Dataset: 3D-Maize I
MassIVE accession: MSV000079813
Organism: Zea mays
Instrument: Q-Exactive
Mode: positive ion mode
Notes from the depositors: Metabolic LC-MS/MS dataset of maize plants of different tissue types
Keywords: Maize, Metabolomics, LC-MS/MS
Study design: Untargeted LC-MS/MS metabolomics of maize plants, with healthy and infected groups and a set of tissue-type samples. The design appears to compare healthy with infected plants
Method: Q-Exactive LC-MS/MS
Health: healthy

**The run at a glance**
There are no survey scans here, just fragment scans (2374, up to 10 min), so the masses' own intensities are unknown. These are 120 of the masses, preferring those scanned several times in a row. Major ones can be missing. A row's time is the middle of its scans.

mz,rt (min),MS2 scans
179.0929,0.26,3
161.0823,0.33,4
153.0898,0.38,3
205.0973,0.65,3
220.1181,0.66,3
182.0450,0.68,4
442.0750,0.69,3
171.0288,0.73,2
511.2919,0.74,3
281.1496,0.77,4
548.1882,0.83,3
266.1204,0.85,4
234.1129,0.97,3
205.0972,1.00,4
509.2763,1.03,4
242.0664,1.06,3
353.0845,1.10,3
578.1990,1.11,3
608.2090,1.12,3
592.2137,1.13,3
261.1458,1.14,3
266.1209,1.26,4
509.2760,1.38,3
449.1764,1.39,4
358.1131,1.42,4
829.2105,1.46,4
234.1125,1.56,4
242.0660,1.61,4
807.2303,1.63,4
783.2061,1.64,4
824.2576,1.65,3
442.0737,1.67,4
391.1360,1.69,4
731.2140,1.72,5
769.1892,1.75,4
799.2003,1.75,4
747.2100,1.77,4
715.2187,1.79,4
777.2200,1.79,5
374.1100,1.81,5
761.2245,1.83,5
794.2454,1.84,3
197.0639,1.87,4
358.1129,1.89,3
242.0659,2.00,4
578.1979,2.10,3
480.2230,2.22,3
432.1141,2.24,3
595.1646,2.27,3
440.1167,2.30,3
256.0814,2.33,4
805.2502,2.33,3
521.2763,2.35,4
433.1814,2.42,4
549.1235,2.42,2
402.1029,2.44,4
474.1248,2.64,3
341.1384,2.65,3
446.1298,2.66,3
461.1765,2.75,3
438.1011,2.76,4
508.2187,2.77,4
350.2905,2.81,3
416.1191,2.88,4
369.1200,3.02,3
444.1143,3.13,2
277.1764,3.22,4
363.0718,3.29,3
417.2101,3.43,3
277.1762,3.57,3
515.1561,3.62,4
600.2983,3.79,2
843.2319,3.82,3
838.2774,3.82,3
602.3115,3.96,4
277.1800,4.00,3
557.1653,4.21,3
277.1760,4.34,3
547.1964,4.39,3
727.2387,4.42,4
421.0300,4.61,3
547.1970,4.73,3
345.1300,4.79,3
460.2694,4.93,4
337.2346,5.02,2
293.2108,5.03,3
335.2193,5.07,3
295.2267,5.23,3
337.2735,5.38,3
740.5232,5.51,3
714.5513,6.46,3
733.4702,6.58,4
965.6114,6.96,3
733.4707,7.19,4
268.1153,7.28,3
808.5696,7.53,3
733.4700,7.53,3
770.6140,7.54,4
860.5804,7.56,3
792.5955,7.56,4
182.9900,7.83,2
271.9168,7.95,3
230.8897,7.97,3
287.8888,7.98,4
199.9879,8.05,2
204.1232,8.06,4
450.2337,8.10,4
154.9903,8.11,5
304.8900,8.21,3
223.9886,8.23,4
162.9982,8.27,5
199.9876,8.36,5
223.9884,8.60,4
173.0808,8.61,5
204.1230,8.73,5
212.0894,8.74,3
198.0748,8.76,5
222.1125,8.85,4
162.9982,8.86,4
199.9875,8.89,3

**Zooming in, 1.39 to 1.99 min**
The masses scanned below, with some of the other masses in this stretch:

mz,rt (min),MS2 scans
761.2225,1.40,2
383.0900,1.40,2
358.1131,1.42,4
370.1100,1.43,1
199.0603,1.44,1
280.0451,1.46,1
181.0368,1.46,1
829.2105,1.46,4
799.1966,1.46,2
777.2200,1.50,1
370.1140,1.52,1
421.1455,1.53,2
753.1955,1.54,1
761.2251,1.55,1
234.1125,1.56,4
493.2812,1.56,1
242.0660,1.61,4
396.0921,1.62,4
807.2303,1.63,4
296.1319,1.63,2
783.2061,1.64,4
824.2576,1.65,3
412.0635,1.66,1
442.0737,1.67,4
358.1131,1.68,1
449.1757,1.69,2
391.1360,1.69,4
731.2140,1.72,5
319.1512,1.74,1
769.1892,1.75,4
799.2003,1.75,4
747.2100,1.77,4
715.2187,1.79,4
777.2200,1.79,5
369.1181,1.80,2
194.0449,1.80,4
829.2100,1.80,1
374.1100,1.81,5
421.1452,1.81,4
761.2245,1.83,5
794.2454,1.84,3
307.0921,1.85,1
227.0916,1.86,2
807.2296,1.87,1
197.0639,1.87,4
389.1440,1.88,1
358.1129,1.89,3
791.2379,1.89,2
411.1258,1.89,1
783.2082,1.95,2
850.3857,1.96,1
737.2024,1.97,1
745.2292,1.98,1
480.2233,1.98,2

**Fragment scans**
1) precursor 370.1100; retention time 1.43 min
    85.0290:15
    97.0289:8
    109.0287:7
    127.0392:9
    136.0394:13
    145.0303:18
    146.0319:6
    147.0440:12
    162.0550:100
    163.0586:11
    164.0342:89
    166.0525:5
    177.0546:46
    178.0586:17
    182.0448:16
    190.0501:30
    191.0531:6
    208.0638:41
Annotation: By mass alone: 127.0392 C6H7O3+, 109.0287 C6H5O2+, 97.0289 C5H5O2+, 85.0290 C4H5O2+. No formula scored well. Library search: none.

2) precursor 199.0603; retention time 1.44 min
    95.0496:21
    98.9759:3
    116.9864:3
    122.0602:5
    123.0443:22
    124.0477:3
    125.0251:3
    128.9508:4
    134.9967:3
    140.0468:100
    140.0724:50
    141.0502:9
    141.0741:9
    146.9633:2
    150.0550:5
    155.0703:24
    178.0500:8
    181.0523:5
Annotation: [M+H]+ of C9H10O5; a weak lead is Syringic acid, COc1cc(C(=O)O)cc(OC)c1O or something close to it. Likely class: Benzene and substituted derivatives.
Ranked candidates for C9H10O5 [M+H]+:
- Syringic acid, COc1cc(C(=O)O)cc(OC)c1O (0.39)
- 3-Hydroxy-4,5-dimethoxybenzoic acid, COc1cc(C(=O)O)cc(O)c1OC (0.18)
- other (0.43)
Peak assignments:
- 95.0496 C6H7O+
- 123.0443 C7H7O2+
- 140.0468 C7H8O3+•
- 155.0703 C8H11O3+

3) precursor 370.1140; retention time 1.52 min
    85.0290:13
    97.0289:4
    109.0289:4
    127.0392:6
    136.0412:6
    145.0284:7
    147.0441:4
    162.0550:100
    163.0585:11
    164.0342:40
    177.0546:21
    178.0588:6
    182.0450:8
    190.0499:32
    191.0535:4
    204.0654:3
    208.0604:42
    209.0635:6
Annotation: Ion C16H20NO9+, likely [M+H]+ of C16H19NO9; structure open. This scan alone may not settle the call.
Ranked candidates for C16H19NO9 [M+H]+:
- 7-hydroxy-2-oxindole-3-acetic acid beta-glucoside, O=C(O)CC1C(=O)Nc2c(OC3OC(CO)C(O)C(O)C3O)cccc21 (0.13)
- other (0.87)
Peak assignments:
- 85.0290 C4H5O2+
- 109.0289 C6H5O2+
- 127.0392 C6H7O3+
- 145.0284 C9H5O2+
- 162.0550 C9H8NO2+
- 164.0342 C8H6NO3+
- 177.0546 C10H9O3+
- 182.0450 C8H8NO4+
- 190.0499 C10H8NO3+
- 208.0604 C10H10NO4+

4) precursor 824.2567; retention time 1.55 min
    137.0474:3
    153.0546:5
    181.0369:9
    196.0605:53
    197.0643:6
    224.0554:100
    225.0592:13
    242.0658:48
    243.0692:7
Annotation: Ion C32H46N3O22+, likely [2M+NH4]+ of C16H21NO11; structure open. Another ion of the same compound would help confirm this.
Peak assignments:
- 153.0546 C8H9O3+
- 196.0605 C9H10NO4+
- 224.0554 C10H10NO5+
- 242.0658 C10H12NO6+

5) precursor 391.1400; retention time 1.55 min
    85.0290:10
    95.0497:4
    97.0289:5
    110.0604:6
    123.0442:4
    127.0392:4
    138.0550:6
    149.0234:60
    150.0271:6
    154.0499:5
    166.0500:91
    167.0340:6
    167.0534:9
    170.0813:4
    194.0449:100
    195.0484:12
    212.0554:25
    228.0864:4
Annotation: By mass alone: 110.0604 C6H8NO+, 85.0290 C4H5O2+. No formula scored well. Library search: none.

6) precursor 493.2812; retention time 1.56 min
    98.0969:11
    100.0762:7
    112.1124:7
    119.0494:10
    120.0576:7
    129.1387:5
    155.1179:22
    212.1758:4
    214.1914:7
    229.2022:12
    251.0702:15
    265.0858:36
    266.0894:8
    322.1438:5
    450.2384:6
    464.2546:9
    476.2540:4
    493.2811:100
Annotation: [M+H]+ of C28H36N4O4; a weak lead is O=C1C2c3cc(ccc3OC2c2ccc(O)cc2)C2CC(O)=NCCCN1CCCCNCCCN2 or something close to it. Likely class: 2-arylbenzofuran flavonoids.
Ranked candidates for C28H36N4O4 [M+H]+:
- O=C1C2c3cc(ccc3OC2c2ccc(O)cc2)C2CC(O)=NCCCN1CCCCNCCCN2 (0.35)
- O=C1CC2NCCCNCCCCN(CCCN1)C(=O)C=Cc1ccc(O)c(c1)Oc1ccc2cc1 (0.12)
- O=C1CC2NCCCNCCCCN(CCCN1)C(=O)C1c3c(cccc32)OC1c1ccc(O)cc1 (0.11)
- O=C1CC2NCCCCNCCCN(CCCN1)C(=O)C1c3cc2ccc3OC1c1ccc(O)cc1 (0.06)
- other (0.36)
Peak assignments:
- 98.0969 C6H12N+
- 100.0762 C5H10NO+
- 112.1124 C7H14N+
- 119.0494 C8H7O+
- 120.0576 C8H8O+•
- 129.1387 C7H17N2+
- 155.1179 C8H15N2O+
- 212.1758 C11H22N3O+
- 214.1914 C11H24N3O+
- 229.2022 C11H25N4O+
- 251.0702 C16H11O3+
- 265.0858 C17H13O3+
- 322.1438 C20H20NO3+
- 450.2384 C26H32N3O4+
- 464.2546 C27H34N3O4+
- 476.2540 C28H34N3O4+
- 493.2811 C28H37N4O4+ (precursor)

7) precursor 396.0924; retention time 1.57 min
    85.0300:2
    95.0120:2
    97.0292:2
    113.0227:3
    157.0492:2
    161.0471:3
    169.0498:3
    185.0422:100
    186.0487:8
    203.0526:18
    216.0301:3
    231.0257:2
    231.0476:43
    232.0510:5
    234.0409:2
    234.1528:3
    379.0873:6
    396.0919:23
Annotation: [M+Na]+ of C15H19NO10; probably DIMBOA + O-Hex, COc1ccc2c(c1)OC(OC1OC(CO)C(O)C(O)C1O)C(=O)N2O or a near isomer.
Peak assignments:
- 185.0422 C6H10NaO5+
- 203.0526 C6H12NaO6+
- 231.0476 C7H12NaO7+
- 396.0919 C15H19NNaO10+ (precursor)

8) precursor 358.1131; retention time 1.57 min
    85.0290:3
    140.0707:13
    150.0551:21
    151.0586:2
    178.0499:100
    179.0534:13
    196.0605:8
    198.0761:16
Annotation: [M+H]+ of C15H19NO9; probably HMBOA + O-Hex, COc1ccc2c(c1)OC(OC1OC(CO)C(O)C(O)C1O)C(=O)N2 or a near isomer.
Peak assignments:
- 140.0707 C7H10NO2+
- 150.0551 C8H8NO2+
- 178.0499 C9H8NO3+
- 196.0605 C9H10NO4+
- 198.0761 C9H12NO4+

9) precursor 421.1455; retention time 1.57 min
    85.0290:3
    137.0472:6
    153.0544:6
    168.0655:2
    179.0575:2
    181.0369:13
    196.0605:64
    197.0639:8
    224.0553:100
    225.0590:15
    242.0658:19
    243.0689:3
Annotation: [M+NH4]+ of C16H21NO11; probably COc1ccc2c(c1OC)OC(OC1OC(CO)C(O)C(O)C1O)C(=O)N2O or a near isomer. Likely class: Organooxygen compounds.
Peak assignments:
- 153.0544 C8H9O3+
- 181.0369 C8H7NO4+•
- 196.0605 C9H10NO4+
- 224.0553 C10H10NO5+
- 242.0658 C10H12NO6+

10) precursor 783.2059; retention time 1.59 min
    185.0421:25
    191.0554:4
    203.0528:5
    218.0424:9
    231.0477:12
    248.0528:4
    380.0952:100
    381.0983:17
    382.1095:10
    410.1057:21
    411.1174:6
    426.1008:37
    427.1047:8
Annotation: Tentative composition C31H40N2NaO20+. Another ion of the same compound would help confirm this.
Peak assignments:
- 185.0421 C6H10NaO5+
- 191.0554 C7H11O6+
- 203.0528 C6H12NaO6+
- 218.0424 C9H9NNaO4+
- 231.0477 C7H12NaO7+
- 248.0528 C10H11NNaO5+
- 380.0952 C15H19NNaO9+
- 382.1095 C24H16NO4+
- 410.1057 C16H21NNaO10+
- 426.1008 C16H21NNaO11+

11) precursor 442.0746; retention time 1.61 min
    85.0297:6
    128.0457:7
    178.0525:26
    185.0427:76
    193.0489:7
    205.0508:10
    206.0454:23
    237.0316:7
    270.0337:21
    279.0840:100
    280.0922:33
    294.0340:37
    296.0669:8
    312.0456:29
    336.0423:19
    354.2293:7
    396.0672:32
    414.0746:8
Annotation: Tentative composition C16H21KNO11+. Another ion of the same compound would help confirm this.

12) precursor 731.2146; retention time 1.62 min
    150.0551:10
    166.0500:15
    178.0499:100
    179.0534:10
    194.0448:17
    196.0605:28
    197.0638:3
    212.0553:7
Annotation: Ranked ion formulas (unconfirmed): C27H43N2O19S+ 0.50; C22H43N4O21S+ 0.44. If C27H43N2O19S+: peaks explained: 212.0553 C9H10NO5+, 196.0605 C9H10NO4+, 194.0448 C9H8NO4+, 178.0499 C9H8NO3+, 166.0500 C8H8NO3+, 150.0551 C8H8NO2+. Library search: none.

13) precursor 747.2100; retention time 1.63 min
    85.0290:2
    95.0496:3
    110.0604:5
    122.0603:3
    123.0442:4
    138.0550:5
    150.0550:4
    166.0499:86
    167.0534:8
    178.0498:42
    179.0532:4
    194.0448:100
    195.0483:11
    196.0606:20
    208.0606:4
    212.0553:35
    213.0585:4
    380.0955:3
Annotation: Tentative composition C30H39N2O20+. Likely class: Organooxygen compounds.
Peak assignments:
- 110.0604 C6H8NO+
- 123.0442 C7H7O2+
- 138.0550 C7H8NO2+
- 166.0499 C8H8NO3+
- 178.0498 C9H8NO3+
- 194.0448 C9H8NO4+
- 196.0606 C9H10NO4+
- 212.0553 C9H10NO5+

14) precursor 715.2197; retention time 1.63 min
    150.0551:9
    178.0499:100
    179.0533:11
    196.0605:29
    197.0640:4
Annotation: Tentative composition C30H39N2O18+.
Peak assignments:
- 150.0551 C8H8NO2+
- 178.0499 C9H8NO3+
- 196.0605 C9H10NO4+

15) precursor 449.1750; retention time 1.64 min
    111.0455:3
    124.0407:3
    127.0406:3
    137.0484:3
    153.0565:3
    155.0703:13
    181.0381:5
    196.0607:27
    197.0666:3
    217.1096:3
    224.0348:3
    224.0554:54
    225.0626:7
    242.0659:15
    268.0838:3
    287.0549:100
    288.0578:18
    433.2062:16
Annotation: Tentative composition C18H29N2O11+.
Peak assignments:
- 155.0703 C8H11O3+
- 196.0607 C9H10NO4+
- 224.0554 C10H10NO5+
- 242.0659 C10H12NO6+
- 287.0549 C15H11O6+

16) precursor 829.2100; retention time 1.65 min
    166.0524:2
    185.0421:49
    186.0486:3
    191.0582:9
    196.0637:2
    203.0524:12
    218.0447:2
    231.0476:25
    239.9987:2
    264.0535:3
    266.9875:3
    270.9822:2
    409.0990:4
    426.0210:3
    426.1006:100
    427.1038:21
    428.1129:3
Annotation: Tentative composition C32H42N2NaO22+. Likely class: Organooxygen compounds.
Peak assignments:
- 185.0421 C6H10NaO5+
- 191.0582 C11H8N2Na+
- 426.1006 C16H21NNaO11+

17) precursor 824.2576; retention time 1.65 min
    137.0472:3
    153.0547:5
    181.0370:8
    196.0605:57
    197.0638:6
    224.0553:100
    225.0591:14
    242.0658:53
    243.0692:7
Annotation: Ion C32H46N3O22+, likely [2M+NH4]+ of C16H21NO11; structure open. Another ion of the same compound would help confirm this.
Peak assignments:
- 153.0547 C8H9O3+
- 196.0605 C9H10NO4+
- 224.0553 C10H10NO5+
- 242.0658 C10H12NO6+

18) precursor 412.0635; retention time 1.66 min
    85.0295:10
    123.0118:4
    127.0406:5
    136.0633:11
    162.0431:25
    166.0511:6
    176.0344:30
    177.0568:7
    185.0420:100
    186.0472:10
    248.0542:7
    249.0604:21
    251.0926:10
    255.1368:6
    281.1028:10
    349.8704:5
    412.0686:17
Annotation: Composition C15H19KNO10+; not identified further. Another ion of the same compound would help confirm this.

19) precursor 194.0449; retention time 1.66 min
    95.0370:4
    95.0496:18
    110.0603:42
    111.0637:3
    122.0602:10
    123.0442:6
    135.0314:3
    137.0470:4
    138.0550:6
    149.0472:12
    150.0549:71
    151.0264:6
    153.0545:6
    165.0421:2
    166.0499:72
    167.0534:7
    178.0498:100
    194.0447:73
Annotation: Composition C9H8NO4+; not identified further.
Peak assignments:
- 95.0496 C6H7O+
- 110.0603 C6H8NO+
- 122.0602 C7H8NO+
- 123.0442 C7H7O2+
- 138.0550 C7H8NO2+
- 149.0472 C8H7NO2+•
- 150.0549 C8H8NO2+
- 166.0499 C8H8NO3+
- 194.0447 C9H8NO4+ (precursor)

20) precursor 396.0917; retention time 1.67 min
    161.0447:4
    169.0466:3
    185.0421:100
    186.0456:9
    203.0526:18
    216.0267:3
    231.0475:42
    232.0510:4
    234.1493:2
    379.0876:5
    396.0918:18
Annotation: [M+Na]+ of C15H19NO10; probably DIMBOA + O-Hex, COc1ccc2c(c1)OC(OC1OC(CO)C(O)C(O)C1O)C(=O)N2O or a near isomer.
Peak assignments:
- 185.0421 C6H10NaO5+
- 203.0526 C6H12NaO6+
- 231.0475 C7H12NaO7+
- 396.0918 C15H19NNaO10+ (precursor)

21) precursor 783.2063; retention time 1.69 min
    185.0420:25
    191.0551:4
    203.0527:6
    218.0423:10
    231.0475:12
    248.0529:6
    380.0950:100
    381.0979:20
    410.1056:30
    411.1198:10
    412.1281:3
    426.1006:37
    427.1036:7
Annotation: Tentative composition C31H40N2NaO20+. Another ion of the same compound would help confirm this.
Peak assignments:
- 185.0420 C6H10NaO5+
- 203.0527 C6H12NaO6+
- 218.0423 C9H9NNaO4+
- 248.0529 C10H11NNaO5+
- 380.0950 C15H19NNaO9+
- 410.1056 C16H21NNaO10+
- 426.1006 C16H21NNaO11+

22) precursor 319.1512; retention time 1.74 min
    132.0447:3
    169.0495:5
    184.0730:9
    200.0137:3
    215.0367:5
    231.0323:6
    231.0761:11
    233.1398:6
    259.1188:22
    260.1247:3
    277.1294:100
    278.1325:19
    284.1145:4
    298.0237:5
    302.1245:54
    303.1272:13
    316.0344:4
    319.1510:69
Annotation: Tentative composition C14H19N6O3+.
Peak assignments:
- 231.0761 C12H11N2O3+
- 233.1398 C12H17N4O+
- 259.1188 C13H15N4O2+
- 277.1294 C13H17N4O3+
- 302.1245 C14H16N5O3+
- 319.1510 C14H19N6O3+ (precursor)

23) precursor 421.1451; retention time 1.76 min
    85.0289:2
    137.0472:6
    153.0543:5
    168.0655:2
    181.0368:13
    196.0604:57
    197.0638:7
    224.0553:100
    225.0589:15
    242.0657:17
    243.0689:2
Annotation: [M+NH4]+ of C16H21NO11; probably COc1ccc2c(c1OC)OC(OC1OC(CO)C(O)C(O)C1O)C(=O)N2O or a near isomer. Likely class: Organooxygen compounds.
Peak assignments:
- 153.0543 C8H9O3+
- 181.0368 C8H7NO4+•
- 196.0604 C9H10NO4+
- 224.0553 C10H10NO5+
- 242.0657 C10H12NO6+

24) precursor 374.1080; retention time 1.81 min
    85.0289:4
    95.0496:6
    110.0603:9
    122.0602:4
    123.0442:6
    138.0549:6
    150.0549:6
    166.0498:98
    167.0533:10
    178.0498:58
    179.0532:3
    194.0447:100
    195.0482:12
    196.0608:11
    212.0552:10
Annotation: Tentative: DIMBOA + O-Hex (C15H19NO10, [M+H]+), COc1ccc2c(c1)OC(OC1OC(CO)C(O)C(O)C1O)C(=O)N2O, or a close isomer. Compound class: Organic oxygen compounds / Organooxygen compounds.
Peak assignments:
- 85.0289 C4H5O2+
- 95.0496 C6H7O+
- 110.0603 C6H8NO+
- 122.0602 C7H8NO+
- 138.0549 C7H8NO2+
- 166.0498 C8H8NO3+
- 178.0498 C9H8NO3+
- 194.0447 C9H8NO4+
- 196.0608 C9H10NO4+
- 212.0552 C9H10NO5+

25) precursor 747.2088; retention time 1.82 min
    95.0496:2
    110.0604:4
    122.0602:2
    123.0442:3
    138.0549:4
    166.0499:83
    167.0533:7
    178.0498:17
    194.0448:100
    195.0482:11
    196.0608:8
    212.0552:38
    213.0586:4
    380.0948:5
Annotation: Comes out with scan 24, and together they fit one molecule, C15H19NO10, as [M+H]+ there and [2M+H]+ here. So this ion is probably C30H39N2O20+.
Peak assignments:
- 110.0604 C6H8NO+
- 166.0499 C8H8NO3+
- 178.0498 C9H8NO3+
- 194.0448 C9H8NO4+
- 196.0608 C9H10NO4+
- 212.0552 C9H10NO5+

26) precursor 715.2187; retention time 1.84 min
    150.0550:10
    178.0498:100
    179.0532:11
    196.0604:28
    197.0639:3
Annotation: Tentative composition C30H39N2O18+.
Peak assignments:
- 150.0550 C8H8NO2+
- 178.0498 C9H8NO3+
- 196.0604 C9H10NO4+

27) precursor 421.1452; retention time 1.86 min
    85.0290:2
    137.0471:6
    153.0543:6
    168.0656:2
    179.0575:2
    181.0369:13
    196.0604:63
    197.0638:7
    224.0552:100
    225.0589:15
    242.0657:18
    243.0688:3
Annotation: [M+NH4]+ of C16H21NO11; probably COc1ccc2c(c1OC)OC(OC1OC(CO)C(O)C(O)C1O)C(=O)N2O or a near isomer. Likely class: Organooxygen compounds.
Peak assignments:
- 153.0543 C8H9O3+
- 181.0369 C8H7NO4+•
- 196.0604 C9H10NO4+
- 224.0552 C10H10NO5+
- 242.0657 C10H12NO6+

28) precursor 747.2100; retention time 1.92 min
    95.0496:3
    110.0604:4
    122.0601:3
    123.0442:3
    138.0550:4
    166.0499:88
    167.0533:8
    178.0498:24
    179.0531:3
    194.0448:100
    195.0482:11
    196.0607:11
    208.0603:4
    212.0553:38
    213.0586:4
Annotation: Elutes with scan 24, and the two masses fit one molecule, C15H19NO10, as [M+H]+ there and [2M+H]+ here. That would make the ion C30H39N2O20+.
Peak assignments:
- 138.0550 C7H8NO2+
- 166.0499 C8H8NO3+
- 178.0498 C9H8NO3+
- 194.0448 C9H8NO4+
- 196.0607 C9H10NO4+
- 212.0553 C9H10NO5+

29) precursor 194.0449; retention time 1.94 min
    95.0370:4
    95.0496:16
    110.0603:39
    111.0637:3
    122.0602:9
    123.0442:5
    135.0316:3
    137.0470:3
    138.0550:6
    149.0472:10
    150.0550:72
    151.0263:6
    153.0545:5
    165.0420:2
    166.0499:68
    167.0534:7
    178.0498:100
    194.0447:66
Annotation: Composition C9H8NO4+; not identified further.
Peak assignments:
- 95.0496 C6H7O+
- 110.0603 C6H8NO+
- 122.0602 C7H8NO+
- 123.0442 C7H7O2+
- 138.0550 C7H8NO2+
- 150.0550 C8H8NO2+
- 166.0499 C8H8NO3+
- 194.0447 C9H8NO4+ (precursor)

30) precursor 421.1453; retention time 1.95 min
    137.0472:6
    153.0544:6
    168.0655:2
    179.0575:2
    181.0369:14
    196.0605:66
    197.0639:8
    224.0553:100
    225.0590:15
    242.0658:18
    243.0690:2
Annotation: [M+NH4]+ of C16H21NO11; probably COc1ccc2c(c1OC)OC(OC1OC(CO)C(O)C(O)C1O)C(=O)N2O or a near isomer.
Peak assignments:
- 153.0544 C8H9O3+
- 181.0369 C8H7NO4+•
- 196.0605 C9H10NO4+
- 224.0553 C10H10NO5+
- 242.0658 C10H12NO6+

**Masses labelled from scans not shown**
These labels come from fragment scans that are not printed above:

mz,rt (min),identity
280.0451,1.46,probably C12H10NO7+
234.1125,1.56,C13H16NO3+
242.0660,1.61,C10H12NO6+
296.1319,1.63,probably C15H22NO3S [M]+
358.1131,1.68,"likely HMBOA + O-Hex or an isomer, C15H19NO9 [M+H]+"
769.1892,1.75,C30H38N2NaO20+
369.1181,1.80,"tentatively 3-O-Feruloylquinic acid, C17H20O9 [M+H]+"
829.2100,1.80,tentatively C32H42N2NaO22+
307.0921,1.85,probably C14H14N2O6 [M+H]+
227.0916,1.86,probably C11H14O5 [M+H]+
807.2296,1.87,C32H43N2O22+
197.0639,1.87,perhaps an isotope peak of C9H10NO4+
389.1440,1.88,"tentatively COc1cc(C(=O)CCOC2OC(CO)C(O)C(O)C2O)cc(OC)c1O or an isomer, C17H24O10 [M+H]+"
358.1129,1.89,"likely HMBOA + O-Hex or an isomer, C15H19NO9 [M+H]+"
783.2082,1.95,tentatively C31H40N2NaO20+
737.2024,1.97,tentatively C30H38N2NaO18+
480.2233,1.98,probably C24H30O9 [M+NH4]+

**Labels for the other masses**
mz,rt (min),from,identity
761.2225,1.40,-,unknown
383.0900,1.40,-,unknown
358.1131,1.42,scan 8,"likely HMBOA + O-Hex or an isomer, C15H19NO9 [M+H]+"
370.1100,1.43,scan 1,unknown
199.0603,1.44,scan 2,"tentatively Syringic acid or an isomer, C9H10O5 [M+H]+"
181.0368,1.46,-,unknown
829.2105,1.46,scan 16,tentatively C32H42N2NaO22+
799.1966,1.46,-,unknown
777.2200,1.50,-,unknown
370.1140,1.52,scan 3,probably C16H19NO9 [M+H]+
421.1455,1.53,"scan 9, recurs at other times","likely COc1ccc2c(c1OC)OC(OC1OC(CO)C(O)C(O)C1O)C(=O)N2O or an isomer, C16H21NO11 [M+NH4]+ (perhaps background, or a peak's tail)"
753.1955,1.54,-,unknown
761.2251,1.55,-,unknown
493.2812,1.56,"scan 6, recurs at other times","tentatively O=C1C2c3cc(ccc3OC2c2ccc(O)cc2)C2CC(O)=NCCCN1CCCCNCCCN2 or an isomer, C28H36N4O4 [M+H]+ (perhaps background, or a peak's tail)"
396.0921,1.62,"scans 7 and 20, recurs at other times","likely DIMBOA + O-Hex or an isomer, C15H19NO10 [M+Na]+ (perhaps background, or a peak's tail)"
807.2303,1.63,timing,probably [2M+H]+ of the molecule that gives 824.2576 (C16H21NO11)
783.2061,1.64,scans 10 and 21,tentatively C31H40N2NaO20+
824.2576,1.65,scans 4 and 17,probably C16H21NO11 [2M+NH4]+
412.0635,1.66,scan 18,probably C15H19KNO10+
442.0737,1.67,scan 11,tentatively C16H21KNO11+
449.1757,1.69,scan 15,tentatively C18H29N2O11+
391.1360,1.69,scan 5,unknown
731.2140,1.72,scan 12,unknown
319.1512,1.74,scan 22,tentatively C14H19N6O3+
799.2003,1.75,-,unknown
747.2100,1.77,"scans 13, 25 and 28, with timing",probably [2M+H]+ of the molecule that gives 374.1100 (tentatively DIMBOA + O-Hex or an isomer)
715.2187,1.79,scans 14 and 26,tentatively C30H39N2O18+
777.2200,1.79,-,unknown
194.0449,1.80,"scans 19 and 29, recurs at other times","C9H8NO4+ (perhaps background, or a peak's tail)"
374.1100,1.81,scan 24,"tentatively DIMBOA + O-Hex or an isomer, C15H19NO10 [M+H]+"
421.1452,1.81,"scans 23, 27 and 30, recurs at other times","likely COc1ccc2c(c1OC)OC(OC1OC(CO)C(O)C(O)C1O)C(=O)N2O or an isomer, C16H21NO11 [M+NH4]+ (perhaps background, or a peak's tail)"
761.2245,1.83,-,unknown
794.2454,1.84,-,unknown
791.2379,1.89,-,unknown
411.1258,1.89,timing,probably [M+Na]+ of the molecule that gives 389.1440 (tentatively COc1cc(C(=O)CCOC2OC(CO)C(O)C(O)C2O)cc(OC)c1O or an isomer)
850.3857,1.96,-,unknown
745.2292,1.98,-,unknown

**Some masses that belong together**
- At 1.65 min, 2 masses probably come from one molecule, C16H21NO11: 824.2576 [2M+NH4]+ and 807.2303 [2M+H]+.
- At 1.81 min, 2 masses probably come from one molecule, tentatively DIMBOA + O-Hex or an isomer (C15H19NO10): 374.1100 [M+H]+ and 747.2100 [2M+H]+.
- At 1.88 min, 2 masses probably come from one molecule, tentatively COc1cc(C(=O)CCOC2OC(CO)C(O)C(O)C2O)cc(OC)c1O or an isomer (C17H24O10): 389.1440 [M+H]+ and 411.1258 [M+Na]+.